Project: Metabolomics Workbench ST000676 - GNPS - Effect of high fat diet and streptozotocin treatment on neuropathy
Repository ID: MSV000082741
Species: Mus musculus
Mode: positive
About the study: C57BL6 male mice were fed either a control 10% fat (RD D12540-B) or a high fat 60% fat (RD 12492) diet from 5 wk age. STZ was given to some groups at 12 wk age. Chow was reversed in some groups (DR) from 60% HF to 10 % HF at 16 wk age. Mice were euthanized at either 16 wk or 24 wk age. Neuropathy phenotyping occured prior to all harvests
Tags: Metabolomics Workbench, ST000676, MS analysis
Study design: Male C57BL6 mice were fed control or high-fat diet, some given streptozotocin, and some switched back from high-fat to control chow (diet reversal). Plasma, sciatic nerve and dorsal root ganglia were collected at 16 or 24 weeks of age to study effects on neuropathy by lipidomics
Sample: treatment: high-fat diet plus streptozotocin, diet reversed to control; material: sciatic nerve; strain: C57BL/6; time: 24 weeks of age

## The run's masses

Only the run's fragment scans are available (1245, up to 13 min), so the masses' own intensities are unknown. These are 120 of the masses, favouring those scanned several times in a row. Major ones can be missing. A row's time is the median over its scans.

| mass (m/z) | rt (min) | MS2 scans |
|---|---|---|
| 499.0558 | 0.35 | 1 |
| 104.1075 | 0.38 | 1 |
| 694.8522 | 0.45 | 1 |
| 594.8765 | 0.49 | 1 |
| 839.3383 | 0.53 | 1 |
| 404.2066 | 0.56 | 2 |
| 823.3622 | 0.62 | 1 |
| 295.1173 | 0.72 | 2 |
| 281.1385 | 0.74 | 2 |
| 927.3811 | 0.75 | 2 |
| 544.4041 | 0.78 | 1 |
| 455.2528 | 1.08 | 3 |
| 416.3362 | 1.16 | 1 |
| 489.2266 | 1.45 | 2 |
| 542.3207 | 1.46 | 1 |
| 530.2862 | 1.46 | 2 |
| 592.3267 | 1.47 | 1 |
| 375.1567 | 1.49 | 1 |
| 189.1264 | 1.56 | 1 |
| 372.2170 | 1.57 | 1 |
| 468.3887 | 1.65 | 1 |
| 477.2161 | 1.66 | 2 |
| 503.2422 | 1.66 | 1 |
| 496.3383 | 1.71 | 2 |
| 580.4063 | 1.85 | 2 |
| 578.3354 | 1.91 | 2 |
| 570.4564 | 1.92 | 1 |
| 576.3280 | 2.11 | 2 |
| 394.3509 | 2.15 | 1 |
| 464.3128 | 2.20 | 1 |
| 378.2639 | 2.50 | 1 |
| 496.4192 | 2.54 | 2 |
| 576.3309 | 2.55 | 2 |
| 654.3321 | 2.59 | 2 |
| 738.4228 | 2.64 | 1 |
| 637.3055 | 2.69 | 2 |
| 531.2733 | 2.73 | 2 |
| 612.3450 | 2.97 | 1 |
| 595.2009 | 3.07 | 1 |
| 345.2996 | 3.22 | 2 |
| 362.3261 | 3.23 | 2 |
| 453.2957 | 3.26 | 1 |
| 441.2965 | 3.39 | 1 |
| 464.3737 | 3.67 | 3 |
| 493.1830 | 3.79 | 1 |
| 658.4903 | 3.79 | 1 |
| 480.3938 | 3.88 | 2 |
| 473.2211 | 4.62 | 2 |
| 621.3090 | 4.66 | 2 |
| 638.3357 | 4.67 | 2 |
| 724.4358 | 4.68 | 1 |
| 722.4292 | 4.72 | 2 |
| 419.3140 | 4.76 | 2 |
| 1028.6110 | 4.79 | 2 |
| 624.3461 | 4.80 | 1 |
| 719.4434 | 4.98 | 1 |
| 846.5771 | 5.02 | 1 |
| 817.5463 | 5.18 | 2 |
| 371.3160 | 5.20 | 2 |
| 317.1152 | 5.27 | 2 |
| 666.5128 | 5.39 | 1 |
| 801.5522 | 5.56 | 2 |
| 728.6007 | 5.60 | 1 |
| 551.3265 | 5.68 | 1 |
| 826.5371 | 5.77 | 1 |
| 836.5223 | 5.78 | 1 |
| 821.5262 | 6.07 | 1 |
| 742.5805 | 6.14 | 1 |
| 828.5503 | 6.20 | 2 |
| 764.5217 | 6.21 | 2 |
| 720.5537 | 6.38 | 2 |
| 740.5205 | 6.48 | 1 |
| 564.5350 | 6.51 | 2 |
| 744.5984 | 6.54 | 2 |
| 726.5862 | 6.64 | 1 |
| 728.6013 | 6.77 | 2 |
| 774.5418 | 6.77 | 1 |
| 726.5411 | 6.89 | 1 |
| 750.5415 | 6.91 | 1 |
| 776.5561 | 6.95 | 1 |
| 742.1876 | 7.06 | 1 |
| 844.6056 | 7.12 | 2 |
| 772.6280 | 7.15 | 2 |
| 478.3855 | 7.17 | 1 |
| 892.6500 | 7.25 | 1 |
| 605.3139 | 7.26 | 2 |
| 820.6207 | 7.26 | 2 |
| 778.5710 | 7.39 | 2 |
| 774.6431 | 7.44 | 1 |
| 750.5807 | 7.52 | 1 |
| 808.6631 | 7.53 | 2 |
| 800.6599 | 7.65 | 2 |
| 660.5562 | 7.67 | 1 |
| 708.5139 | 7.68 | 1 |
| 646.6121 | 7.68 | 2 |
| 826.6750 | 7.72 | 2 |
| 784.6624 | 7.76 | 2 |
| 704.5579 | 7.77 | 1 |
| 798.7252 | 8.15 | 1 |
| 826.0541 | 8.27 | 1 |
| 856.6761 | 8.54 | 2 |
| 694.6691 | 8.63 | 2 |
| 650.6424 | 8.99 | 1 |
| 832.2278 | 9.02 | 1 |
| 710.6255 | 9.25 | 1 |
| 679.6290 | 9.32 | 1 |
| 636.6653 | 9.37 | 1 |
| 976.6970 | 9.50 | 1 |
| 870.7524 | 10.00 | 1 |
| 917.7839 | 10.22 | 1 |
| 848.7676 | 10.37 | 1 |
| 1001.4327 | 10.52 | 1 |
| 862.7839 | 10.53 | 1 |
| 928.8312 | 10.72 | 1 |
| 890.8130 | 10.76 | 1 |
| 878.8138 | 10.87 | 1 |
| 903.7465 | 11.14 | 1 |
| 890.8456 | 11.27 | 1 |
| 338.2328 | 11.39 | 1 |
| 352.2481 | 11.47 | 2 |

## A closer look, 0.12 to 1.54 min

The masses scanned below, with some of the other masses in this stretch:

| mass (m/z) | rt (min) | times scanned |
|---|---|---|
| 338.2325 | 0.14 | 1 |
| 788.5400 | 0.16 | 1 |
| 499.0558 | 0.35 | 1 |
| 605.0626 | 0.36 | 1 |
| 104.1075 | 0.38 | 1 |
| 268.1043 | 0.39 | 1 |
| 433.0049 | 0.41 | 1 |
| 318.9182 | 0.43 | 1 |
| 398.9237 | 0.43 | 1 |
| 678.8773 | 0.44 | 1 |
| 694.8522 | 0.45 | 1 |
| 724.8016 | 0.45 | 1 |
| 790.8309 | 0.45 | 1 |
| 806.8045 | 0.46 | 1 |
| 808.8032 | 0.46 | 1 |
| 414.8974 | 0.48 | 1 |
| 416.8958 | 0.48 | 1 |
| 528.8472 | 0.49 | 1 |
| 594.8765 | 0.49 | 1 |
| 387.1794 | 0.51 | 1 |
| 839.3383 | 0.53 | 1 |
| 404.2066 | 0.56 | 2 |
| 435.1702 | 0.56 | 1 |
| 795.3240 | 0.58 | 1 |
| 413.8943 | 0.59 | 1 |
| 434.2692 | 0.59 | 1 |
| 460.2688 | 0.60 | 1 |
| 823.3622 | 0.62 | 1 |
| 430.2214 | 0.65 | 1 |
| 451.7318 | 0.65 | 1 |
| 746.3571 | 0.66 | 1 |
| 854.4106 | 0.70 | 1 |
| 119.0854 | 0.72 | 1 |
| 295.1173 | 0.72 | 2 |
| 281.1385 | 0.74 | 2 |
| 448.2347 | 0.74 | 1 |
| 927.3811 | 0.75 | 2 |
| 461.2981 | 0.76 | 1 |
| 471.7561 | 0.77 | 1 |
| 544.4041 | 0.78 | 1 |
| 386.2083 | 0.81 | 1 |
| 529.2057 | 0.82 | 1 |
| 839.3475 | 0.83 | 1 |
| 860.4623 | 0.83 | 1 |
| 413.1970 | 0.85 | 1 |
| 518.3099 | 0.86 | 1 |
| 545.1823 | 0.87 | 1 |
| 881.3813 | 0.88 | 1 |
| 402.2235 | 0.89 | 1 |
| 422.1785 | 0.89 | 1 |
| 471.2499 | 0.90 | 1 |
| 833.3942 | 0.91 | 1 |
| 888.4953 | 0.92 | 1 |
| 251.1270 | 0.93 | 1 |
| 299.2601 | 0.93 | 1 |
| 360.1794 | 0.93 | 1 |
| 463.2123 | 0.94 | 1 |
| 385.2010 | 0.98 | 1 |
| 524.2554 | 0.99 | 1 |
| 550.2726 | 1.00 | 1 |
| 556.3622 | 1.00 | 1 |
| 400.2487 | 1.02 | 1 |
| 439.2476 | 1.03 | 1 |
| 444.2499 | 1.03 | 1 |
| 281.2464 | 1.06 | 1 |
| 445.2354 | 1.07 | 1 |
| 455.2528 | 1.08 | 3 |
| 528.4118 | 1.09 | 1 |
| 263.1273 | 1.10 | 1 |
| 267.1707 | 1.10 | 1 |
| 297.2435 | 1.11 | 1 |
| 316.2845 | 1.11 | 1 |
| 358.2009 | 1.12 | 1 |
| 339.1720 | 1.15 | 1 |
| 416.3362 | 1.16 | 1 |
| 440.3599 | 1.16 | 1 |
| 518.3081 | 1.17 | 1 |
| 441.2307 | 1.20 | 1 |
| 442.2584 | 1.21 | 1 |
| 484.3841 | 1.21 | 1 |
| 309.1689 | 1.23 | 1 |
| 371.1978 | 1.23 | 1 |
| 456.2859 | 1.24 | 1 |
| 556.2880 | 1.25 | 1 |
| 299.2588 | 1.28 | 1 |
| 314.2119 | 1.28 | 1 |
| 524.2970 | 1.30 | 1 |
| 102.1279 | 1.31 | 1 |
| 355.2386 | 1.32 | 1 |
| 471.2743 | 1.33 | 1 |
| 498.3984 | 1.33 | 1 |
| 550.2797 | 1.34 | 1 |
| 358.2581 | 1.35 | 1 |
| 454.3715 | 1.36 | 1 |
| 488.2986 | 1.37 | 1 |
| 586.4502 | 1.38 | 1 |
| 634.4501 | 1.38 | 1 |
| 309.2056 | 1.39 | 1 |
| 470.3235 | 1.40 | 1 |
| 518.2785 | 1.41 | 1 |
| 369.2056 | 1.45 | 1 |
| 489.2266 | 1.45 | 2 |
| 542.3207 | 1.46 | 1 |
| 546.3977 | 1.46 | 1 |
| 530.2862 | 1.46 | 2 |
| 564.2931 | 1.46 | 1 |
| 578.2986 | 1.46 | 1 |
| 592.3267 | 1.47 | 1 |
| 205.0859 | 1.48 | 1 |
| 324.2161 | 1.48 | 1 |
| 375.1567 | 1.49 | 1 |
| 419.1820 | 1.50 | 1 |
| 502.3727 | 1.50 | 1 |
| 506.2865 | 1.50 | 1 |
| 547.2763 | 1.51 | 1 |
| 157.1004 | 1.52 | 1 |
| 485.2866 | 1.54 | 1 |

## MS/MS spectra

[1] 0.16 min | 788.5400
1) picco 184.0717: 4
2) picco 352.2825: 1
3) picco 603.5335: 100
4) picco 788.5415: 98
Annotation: The ion is C42H79NO10P+.

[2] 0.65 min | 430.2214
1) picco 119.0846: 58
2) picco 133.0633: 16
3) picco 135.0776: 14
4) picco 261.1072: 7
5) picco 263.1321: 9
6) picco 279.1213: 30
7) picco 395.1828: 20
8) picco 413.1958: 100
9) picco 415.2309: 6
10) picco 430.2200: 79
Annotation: Likely formula C24H28O6 ([M+NH4]+, ion C24H32NO6+).

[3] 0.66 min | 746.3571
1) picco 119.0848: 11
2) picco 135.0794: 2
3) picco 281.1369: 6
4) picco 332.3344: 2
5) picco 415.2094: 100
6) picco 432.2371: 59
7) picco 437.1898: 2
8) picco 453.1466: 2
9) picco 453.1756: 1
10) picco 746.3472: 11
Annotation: By mass alone: 119.0848 C9H11+. Ranked ion formulas (unconfirmed): C35H56NO16+, score 0.26. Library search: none.

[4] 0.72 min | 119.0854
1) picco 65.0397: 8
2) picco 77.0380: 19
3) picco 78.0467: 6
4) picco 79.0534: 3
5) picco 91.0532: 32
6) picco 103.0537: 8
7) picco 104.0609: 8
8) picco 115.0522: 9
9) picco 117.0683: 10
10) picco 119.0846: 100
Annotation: The ion is C9H11+. Class: Benzene and substituted derivatives.

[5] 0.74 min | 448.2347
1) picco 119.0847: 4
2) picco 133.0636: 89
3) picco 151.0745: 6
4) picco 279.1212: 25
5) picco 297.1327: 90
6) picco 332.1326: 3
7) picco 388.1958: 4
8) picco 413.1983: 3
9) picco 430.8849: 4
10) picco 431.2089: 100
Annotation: Losses from the precursor: NH3 to 431.2089. No confident formula. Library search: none.

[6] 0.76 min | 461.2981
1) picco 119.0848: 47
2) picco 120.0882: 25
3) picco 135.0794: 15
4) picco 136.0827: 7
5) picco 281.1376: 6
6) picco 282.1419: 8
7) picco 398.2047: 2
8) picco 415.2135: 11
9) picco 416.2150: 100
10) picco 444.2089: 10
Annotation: Best ion formula, uncertain: C26H41N2O5+. This spectrum alone may not be enough to confirm it.

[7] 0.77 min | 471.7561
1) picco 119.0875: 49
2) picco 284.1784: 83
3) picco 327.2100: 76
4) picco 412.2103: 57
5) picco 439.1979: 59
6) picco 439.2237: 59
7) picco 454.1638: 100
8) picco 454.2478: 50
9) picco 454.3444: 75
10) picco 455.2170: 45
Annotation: No confident formula. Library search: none.

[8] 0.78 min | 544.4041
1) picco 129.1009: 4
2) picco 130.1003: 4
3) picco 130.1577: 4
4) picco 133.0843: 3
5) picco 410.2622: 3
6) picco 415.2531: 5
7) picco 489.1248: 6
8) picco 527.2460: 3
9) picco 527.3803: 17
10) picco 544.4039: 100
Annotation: Losses from the precursor: NH3 to 527.3803. Best ion formula, uncertain: C26H58NO10+. This spectrum alone may not be enough to confirm it.

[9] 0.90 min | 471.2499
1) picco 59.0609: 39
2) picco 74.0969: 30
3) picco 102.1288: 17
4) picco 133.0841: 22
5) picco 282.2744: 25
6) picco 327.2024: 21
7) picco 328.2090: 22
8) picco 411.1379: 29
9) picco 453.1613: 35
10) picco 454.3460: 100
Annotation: By mass alone: 102.1288 C6H16N+, 74.0969 C4H12N+, 59.0609 C2H7N2+. No confident formula. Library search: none.

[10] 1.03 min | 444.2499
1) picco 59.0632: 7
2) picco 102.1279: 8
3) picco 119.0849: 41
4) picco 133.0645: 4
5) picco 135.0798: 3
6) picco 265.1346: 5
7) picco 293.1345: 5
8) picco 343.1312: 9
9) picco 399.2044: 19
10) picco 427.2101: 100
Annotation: By mass alone: 119.0849 C9H11+, 102.1279 C6H16N+. No confident formula. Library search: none.

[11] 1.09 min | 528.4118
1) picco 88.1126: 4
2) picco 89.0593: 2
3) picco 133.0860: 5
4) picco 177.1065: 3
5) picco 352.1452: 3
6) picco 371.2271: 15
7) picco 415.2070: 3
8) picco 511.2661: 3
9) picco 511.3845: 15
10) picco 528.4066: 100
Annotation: The ion is C26H58NO9+.

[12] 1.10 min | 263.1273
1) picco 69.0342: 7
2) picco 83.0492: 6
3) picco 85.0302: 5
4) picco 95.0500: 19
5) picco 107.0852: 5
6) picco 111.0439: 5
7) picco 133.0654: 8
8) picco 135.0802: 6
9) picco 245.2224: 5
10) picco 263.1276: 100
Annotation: The ion is C15H19O4+.

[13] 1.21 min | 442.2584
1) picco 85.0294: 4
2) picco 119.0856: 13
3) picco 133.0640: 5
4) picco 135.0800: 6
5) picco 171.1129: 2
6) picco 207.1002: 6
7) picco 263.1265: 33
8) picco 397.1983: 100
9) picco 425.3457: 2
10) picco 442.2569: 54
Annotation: Best ion formula, uncertain: C26H36NO5+. This ion alone may not settle the call.

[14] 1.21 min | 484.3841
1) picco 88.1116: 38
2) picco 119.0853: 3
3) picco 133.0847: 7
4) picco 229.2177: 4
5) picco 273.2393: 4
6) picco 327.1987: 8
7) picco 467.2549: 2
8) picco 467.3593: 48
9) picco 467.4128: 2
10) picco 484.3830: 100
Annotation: The ion is C24H54NO8+. Class: Organooxygen compounds.

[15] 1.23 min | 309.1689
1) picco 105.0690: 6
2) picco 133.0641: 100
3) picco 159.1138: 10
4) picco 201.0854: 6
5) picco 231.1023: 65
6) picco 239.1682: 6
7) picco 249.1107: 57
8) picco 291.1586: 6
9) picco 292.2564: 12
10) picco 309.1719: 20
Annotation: Likely formula C17H24O5 ([M+H]+, ion C17H25O5+).

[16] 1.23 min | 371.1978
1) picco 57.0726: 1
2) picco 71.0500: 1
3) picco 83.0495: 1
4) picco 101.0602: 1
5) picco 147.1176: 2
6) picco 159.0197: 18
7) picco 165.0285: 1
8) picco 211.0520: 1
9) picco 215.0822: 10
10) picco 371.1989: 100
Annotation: Likely metal adduct ion.

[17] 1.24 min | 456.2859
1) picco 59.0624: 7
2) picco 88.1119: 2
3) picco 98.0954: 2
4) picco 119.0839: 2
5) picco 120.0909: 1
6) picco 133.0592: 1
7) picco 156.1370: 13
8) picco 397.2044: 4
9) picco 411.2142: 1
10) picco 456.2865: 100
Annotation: By mass alone: 98.0954 C6H12N+, 88.1119 C5H14N+. No confident formula. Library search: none.

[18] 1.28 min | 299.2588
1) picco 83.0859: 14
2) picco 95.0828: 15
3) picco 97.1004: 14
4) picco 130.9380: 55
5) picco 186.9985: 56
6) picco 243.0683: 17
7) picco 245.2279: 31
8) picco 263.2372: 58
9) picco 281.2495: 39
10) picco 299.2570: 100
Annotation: Losses from the precursor: H2O to 281.2495, 2 H2O to 263.2372, 3 H2O to 245.2279. Best ion formula, uncertain: C18H35O3+. This scan alone may not settle the call.

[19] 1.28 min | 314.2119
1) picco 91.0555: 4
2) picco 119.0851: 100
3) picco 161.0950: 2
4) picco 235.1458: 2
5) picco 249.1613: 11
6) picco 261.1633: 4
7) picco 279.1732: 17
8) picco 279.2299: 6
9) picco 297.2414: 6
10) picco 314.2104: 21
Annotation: Likely formula C20H24O2 ([M+NH4]+, ion C20H28NO2+).

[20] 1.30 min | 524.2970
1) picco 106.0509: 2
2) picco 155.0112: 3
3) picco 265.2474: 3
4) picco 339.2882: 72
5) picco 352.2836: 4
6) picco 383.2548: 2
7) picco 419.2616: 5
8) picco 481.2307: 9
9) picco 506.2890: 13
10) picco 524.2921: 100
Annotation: Losses from the precursor: H2O to 506.2890. No confident formula. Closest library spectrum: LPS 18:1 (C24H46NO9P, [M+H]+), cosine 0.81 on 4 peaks; too weak to name it. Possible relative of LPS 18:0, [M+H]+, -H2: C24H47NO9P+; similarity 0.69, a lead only.

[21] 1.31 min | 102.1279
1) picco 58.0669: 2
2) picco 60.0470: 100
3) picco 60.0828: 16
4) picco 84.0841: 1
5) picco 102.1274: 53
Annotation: Best ion formula, uncertain: C6H16N+.

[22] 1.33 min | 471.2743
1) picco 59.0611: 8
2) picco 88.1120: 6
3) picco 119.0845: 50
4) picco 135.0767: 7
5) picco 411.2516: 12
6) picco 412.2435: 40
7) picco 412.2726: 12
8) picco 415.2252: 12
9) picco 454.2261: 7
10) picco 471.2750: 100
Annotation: Losses from the precursor: C2H4O2 to 411.2516. Best ion formula, uncertain: C28H39O6+. This ion alone may not settle the call.

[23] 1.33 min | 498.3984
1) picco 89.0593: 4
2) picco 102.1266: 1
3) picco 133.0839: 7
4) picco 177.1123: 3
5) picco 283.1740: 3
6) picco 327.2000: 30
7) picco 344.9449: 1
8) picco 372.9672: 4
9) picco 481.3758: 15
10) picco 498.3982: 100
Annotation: Likely formula C25H52O8 ([M+NH4]+, ion C25H56NO8+). Class: Organooxygen compounds.

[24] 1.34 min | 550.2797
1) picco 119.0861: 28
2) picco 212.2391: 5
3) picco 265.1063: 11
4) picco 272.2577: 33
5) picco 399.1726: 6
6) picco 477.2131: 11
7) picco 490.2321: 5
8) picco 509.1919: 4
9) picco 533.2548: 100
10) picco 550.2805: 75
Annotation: Losses from the precursor: NH3 to 533.2548. Best ion formula, uncertain: C32H40NO7+.

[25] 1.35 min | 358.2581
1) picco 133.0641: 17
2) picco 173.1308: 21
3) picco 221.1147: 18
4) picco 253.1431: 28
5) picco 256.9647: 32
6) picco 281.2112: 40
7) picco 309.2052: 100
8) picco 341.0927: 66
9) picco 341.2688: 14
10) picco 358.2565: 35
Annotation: Best ion formula, uncertain: C19H36NO5+.

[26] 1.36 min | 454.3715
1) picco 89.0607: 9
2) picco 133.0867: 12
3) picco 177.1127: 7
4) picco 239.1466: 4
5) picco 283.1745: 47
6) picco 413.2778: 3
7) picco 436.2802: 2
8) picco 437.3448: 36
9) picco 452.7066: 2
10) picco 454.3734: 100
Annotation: Losses from the precursor: NH3 to 437.3448. Tentatively CCCCCCCCCCCOCCOCCOCCOCCOCCOCCO or a related isomer (C23H48O7, [M+NH4]+). Class: Organooxygen compounds.
Possible structures for C23H48O7 [M+NH4]+ (probability): CCCCCCCCCCCOCCOCCOCCOCCOCCOCCO (0.39); CCCCCCCCCC(C)OCCOCCOCCOCCOCCOCCO (in silico) (0.03); not listed (0.58)

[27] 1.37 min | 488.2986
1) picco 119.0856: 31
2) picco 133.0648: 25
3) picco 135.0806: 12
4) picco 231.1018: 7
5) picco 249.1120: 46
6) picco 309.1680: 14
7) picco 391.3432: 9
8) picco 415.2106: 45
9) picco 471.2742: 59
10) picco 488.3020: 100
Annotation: Losses from the precursor: NH3 to 471.2742. Best ion formula, uncertain: C28H42NO6+.

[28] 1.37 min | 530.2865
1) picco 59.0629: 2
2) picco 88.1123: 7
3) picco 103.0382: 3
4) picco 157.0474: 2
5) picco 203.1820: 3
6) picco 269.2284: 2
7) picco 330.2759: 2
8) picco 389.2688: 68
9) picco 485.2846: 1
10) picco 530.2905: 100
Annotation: Best ion formula, uncertain: C26H45NO8P+.

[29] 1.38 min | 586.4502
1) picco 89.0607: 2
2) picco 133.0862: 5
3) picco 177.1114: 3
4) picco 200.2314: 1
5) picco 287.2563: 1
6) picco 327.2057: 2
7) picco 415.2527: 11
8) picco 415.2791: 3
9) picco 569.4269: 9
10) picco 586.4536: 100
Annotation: Likely formula C29H60O10 ([M+NH4]+, ion C29H64NO10+). Class: Organooxygen compounds.
Possible structures for C29H60O10 [M+NH4]+ (probability): CCCCCCCCCCCOCCOCCOCCOCCOCCOCCOCCOCCOCCO (0.24); CCCCCCCCCC(C)OCCOCCOCCOCCOCCOCCOCCOCCOCCO (in silico) (0.05); not listed (0.71)

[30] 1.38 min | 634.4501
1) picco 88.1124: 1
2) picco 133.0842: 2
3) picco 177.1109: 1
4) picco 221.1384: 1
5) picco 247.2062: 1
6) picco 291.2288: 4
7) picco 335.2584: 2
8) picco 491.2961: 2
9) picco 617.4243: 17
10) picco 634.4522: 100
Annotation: Losses from the precursor: NH3 to 617.4243. Tentatively Nonoxynol-9, CCCCCCCCCc1ccc(OCCOCCOCCOCCOCCOCCOCCOCCOCCO)cc1 (C33H60O10, [M+NH4]+). Class: Phenol ethers.
Possible structures for C33H60O10 [M+NH4]+ (probability): Nonoxynol-9, CCCCCCCCCc1ccc(OCCOCCOCCOCCOCCOCCOCCOCCOCCO)cc1 (0.55); CCC(C)CCC(CC)c1ccc(OCCOCCOCCOCCOCCOCCOCCOCCOCCO)cc1 (0.07); CCC(C)CC(C)(CC)c1ccc(OCCOCCOCCOCCOCCOCCOCCOCCOCCO)cc1 (0.06); CCCCCCC(C)(C)c1ccc(OCCOCCOCCOCCOCCOCCOCCOCCOCCO)cc1 (0.04); not listed (0.28)

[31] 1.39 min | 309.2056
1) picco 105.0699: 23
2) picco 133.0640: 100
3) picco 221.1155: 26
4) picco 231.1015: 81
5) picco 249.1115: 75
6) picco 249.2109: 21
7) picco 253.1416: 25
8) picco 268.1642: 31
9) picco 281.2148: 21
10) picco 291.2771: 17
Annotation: Best ion formula, uncertain: C18H29O4+.

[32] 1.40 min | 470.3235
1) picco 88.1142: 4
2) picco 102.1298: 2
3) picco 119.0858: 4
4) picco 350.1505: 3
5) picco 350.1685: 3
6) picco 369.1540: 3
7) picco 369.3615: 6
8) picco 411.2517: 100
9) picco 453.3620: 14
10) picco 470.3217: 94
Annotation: Losses from the precursor: C3H9N to 411.2517. Ranked ion formulas (unconfirmed): C29H44NO4+, score 0.17. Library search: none.

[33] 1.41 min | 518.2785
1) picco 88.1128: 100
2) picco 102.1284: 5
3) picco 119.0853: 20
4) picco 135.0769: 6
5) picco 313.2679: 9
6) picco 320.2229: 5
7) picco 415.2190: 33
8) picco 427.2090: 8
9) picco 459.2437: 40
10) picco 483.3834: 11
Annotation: By mass alone: 119.0853 C9H11+, 88.1128 C5H14N+. No confident formula. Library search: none.

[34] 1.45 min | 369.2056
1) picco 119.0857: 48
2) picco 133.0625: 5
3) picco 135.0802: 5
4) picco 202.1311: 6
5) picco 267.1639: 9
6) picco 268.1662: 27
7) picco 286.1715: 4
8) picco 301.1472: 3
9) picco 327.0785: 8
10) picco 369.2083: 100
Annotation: Best ion formula, uncertain: C23H29O4+. This scan alone may not settle the call.

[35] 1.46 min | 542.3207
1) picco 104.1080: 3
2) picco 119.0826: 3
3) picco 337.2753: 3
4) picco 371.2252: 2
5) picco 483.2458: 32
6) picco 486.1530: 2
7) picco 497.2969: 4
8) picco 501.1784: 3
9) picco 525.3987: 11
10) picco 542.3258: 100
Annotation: Losses from the precursor: C3H9N to 483.2458. By mass alone: 104.1080 C5H14NO+. No confident formula. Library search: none.

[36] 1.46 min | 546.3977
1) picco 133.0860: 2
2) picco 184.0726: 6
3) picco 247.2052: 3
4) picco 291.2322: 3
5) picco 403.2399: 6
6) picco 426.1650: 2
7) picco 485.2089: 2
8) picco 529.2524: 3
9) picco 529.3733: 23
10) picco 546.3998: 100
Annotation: Losses from the precursor: NH3 to 529.3733. Likely formula C29H52O8 ([M+NH4]+, ion C29H56NO8+). This scan alone may not settle the call.
Possible structures for C29H52O8 [M+NH4]+ (probability): CCCCCCC(C)(C)c1ccc(OCCOCCOCCOCCOCCOCCOCCO)cc1 (0.28); CCCCCCCCCc1ccc(OCCOCCOCCOCCOCCOCCOCCO)cc1 (0.13); CCC(C)CCC(CC)c1ccc(OCCOCCOCCOCCOCCOCCOCCO)cc1 (0.04); CC(C)CCCCCCc1ccc(OCCOCCOCCOCCOCCOCCOCCO)cc1 (0.04); not listed (0.51)

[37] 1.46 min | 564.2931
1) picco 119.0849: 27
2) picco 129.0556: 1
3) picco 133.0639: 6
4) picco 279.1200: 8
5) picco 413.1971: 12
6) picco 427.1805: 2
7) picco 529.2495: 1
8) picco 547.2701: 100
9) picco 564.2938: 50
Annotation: Losses from the precursor: NH3 to 547.2701. Best ion formula, uncertain: C33H42NO7+.

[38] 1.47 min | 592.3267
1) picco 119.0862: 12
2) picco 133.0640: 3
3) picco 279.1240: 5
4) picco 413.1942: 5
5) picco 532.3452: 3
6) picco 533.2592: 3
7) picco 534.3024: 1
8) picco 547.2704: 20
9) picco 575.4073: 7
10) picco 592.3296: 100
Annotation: Losses from the precursor: C2H7N to 547.2704. By mass alone: 119.0862 C9H11+. No confident formula. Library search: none.

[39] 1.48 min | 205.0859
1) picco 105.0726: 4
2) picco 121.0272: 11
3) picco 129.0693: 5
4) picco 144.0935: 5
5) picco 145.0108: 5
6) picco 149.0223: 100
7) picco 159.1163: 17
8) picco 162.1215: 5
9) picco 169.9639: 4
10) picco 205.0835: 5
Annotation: Tentatively Monobutyl phthalate, CCCCOC(=O)c1ccccc1C(=O)O (C12H14O4, [M+H-H2O]+). Class: Benzene and substituted derivatives. This scan alone may not settle the call.
Possible structures for C12H14O4 [M+H-H2O]+ (probability): Monobutyl phthalate, CCCCOC(=O)c1ccccc1C(=O)O (0.53); not listed (0.47)

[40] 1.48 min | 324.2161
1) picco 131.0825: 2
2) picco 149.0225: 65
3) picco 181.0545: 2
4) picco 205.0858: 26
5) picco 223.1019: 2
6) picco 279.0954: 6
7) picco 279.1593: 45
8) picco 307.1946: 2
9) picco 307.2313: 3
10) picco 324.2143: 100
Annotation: Losses from the precursor: C2H7N to 279.1593. Likely formula C18H26O4 ([M+NH4]+, ion C18H30NO4+). Class: Benzene and substituted derivatives. This scan alone may not settle the call.
Possible structures for C18H26O4 [M+NH4]+ (probability): 1-O-butyl 4-O-hexyl benzene-1,4-dicarboxylate, CCCCCCOC(=O)c1ccc(C(=O)OCCCC)cc1 (0.09); 1-O-butyl 2-O-hexyl benzene-1,2-dicarboxylate, CCCCCCOC(=O)c1ccccc1C(=O)OCCCC (0.05); 1-O-butyl 3-O-hexyl benzene-1,3-dicarboxylate, CCCCCCOC(=O)c1cccc(C(=O)OCCCC)c1 (0.03); not listed (0.83)

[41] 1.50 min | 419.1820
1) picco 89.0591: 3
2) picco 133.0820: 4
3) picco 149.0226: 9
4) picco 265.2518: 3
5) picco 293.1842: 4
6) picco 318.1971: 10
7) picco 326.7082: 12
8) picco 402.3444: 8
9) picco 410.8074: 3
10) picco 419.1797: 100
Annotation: By mass alone: 89.0591 C4H9O2+. Commonly read as 89.0591 (polyethylene glycol unit), though other structures fit. No confident formula. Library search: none.

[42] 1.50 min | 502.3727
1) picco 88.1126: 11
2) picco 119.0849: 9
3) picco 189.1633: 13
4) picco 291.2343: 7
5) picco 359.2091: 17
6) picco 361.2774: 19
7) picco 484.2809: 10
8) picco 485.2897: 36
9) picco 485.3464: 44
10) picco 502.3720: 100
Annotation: Losses from the precursor: NH3 to 485.3464. The ion is C27H52NO7+.

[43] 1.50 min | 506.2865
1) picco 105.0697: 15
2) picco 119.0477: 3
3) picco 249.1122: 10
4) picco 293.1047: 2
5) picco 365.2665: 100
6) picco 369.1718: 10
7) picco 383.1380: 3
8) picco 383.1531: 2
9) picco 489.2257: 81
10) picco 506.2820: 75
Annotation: Losses from the precursor: C2H8NO4P to 365.2665. By mass alone: 105.0697 C8H9+. No confident formula. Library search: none.

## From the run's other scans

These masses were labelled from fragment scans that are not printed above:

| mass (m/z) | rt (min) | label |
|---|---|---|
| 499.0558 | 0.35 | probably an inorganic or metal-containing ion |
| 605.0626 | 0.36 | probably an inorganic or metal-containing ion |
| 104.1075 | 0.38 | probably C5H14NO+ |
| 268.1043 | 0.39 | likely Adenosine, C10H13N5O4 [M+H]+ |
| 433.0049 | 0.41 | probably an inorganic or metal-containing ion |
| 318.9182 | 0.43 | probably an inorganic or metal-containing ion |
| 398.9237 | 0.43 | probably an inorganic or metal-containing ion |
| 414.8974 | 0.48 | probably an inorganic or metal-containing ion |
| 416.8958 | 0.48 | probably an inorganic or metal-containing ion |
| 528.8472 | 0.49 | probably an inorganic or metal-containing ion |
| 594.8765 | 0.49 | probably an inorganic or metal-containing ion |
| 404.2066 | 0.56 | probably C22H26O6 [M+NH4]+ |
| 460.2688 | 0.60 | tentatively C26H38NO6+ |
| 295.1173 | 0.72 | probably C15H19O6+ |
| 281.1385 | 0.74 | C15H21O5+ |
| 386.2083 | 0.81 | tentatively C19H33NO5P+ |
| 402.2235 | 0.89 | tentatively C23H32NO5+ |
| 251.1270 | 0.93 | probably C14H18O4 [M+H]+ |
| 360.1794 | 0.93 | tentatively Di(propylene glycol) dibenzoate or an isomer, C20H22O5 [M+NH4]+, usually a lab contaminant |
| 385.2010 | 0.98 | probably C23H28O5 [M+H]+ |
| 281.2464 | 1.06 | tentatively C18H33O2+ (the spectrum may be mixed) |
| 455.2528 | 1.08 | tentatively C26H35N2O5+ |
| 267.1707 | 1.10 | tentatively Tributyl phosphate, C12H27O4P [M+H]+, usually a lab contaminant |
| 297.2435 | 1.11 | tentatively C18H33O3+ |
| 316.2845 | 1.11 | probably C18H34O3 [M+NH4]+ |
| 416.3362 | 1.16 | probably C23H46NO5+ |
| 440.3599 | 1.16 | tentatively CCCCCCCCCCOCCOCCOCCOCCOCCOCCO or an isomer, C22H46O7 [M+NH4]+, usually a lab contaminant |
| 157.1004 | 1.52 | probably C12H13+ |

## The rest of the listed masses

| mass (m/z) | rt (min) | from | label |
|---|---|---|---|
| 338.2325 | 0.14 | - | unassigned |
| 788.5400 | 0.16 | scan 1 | C42H79NO10P+ |
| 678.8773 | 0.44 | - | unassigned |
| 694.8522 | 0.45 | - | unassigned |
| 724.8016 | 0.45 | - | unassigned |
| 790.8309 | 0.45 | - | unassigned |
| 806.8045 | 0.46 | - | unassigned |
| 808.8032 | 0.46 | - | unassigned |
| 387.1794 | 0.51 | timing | probably [M+H]+ of the molecule that gives 404.2066 (C22H26O6) |
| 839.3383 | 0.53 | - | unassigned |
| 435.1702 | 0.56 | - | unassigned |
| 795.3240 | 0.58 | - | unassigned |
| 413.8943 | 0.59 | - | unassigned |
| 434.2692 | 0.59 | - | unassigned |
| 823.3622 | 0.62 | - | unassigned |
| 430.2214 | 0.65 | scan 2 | probably C24H28O6 [M+NH4]+ |
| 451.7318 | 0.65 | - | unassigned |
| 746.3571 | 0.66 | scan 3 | unassigned |
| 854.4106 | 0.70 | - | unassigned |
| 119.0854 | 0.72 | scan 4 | C9H11+ |
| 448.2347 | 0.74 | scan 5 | unassigned |
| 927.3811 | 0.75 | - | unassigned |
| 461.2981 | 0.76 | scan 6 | tentatively C26H41N2O5+ |
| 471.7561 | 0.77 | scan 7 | unassigned |
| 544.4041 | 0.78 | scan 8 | tentatively C26H58NO10+ |
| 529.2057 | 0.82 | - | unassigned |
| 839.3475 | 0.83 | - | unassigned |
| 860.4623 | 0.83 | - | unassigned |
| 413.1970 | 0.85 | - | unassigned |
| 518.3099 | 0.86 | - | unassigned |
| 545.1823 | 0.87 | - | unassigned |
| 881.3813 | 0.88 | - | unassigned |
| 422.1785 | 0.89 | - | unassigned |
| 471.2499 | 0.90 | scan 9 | unassigned |
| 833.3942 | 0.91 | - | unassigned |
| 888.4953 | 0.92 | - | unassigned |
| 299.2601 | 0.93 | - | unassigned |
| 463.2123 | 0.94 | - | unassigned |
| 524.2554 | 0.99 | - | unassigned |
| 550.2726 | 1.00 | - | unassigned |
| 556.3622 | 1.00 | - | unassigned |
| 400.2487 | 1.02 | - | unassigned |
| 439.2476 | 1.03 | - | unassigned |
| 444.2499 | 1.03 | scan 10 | unassigned |
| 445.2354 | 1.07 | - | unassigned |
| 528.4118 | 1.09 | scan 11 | C26H58NO9+ |
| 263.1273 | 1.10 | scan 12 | C15H19O4+ |
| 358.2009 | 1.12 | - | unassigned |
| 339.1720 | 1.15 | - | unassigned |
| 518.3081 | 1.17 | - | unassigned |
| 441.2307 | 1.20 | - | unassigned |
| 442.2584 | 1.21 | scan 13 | tentatively C26H36NO5+ |
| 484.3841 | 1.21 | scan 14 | C24H54NO8+ |
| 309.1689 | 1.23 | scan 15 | probably C17H24O5 [M+H]+ |
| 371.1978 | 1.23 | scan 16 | probably a metal adduct ion |
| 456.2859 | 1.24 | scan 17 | unassigned |
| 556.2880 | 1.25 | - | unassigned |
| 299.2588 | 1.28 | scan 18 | tentatively C18H35O3+ |
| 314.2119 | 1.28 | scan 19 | probably C20H24O2 [M+NH4]+ |
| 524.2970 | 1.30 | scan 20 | unassigned |
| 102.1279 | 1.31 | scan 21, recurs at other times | tentatively C6H16N+ (perhaps background, or a peak's tail) |
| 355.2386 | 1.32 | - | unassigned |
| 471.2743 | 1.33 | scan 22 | tentatively C28H39O6+ |
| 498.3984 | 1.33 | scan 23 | probably C25H52O8 [M+NH4]+ |
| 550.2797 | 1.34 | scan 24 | tentatively C32H40NO7+ |
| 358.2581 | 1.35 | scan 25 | tentatively C19H36NO5+ |
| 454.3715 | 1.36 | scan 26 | tentatively CCCCCCCCCCCOCCOCCOCCOCCOCCOCCO or an isomer, C23H48O7 [M+NH4]+, usually a lab contaminant |
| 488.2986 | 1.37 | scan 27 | tentatively C28H42NO6+ |
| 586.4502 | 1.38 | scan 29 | probably C29H60O10 [M+NH4]+ |
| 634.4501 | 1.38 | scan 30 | tentatively Nonoxynol-9, C33H60O10 [M+NH4]+, usually a lab contaminant |
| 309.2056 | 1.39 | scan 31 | tentatively C18H29O4+ |
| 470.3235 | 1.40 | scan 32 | unassigned |
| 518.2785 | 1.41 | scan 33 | unassigned |
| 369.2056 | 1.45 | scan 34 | tentatively C23H29O4+ |
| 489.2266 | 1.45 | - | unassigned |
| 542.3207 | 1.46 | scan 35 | unassigned |
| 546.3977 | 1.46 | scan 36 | probably C29H52O8 [M+NH4]+ |
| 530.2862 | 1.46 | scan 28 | tentatively C26H45NO8P+ |
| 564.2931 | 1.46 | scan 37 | tentatively C33H42NO7+ |
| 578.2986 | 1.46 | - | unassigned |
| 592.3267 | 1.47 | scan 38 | unassigned |
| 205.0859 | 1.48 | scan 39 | tentatively Monobutyl phthalate, C12H14O4 [M+H-H2O]+, usually a lab contaminant |
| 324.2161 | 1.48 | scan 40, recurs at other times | probably C18H26O4 [M+NH4]+ (perhaps background, or a peak's tail) |
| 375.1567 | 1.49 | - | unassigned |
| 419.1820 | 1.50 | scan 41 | unassigned |
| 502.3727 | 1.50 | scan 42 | probably C27H52NO7+ |
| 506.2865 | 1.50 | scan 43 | unassigned |
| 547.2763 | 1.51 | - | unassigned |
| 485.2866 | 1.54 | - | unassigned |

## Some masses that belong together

- At 0.56 min, 2 masses probably come from one molecule, C22H26O6: 404.2066 [M+NH4]+ and 387.1794 [M+H]+.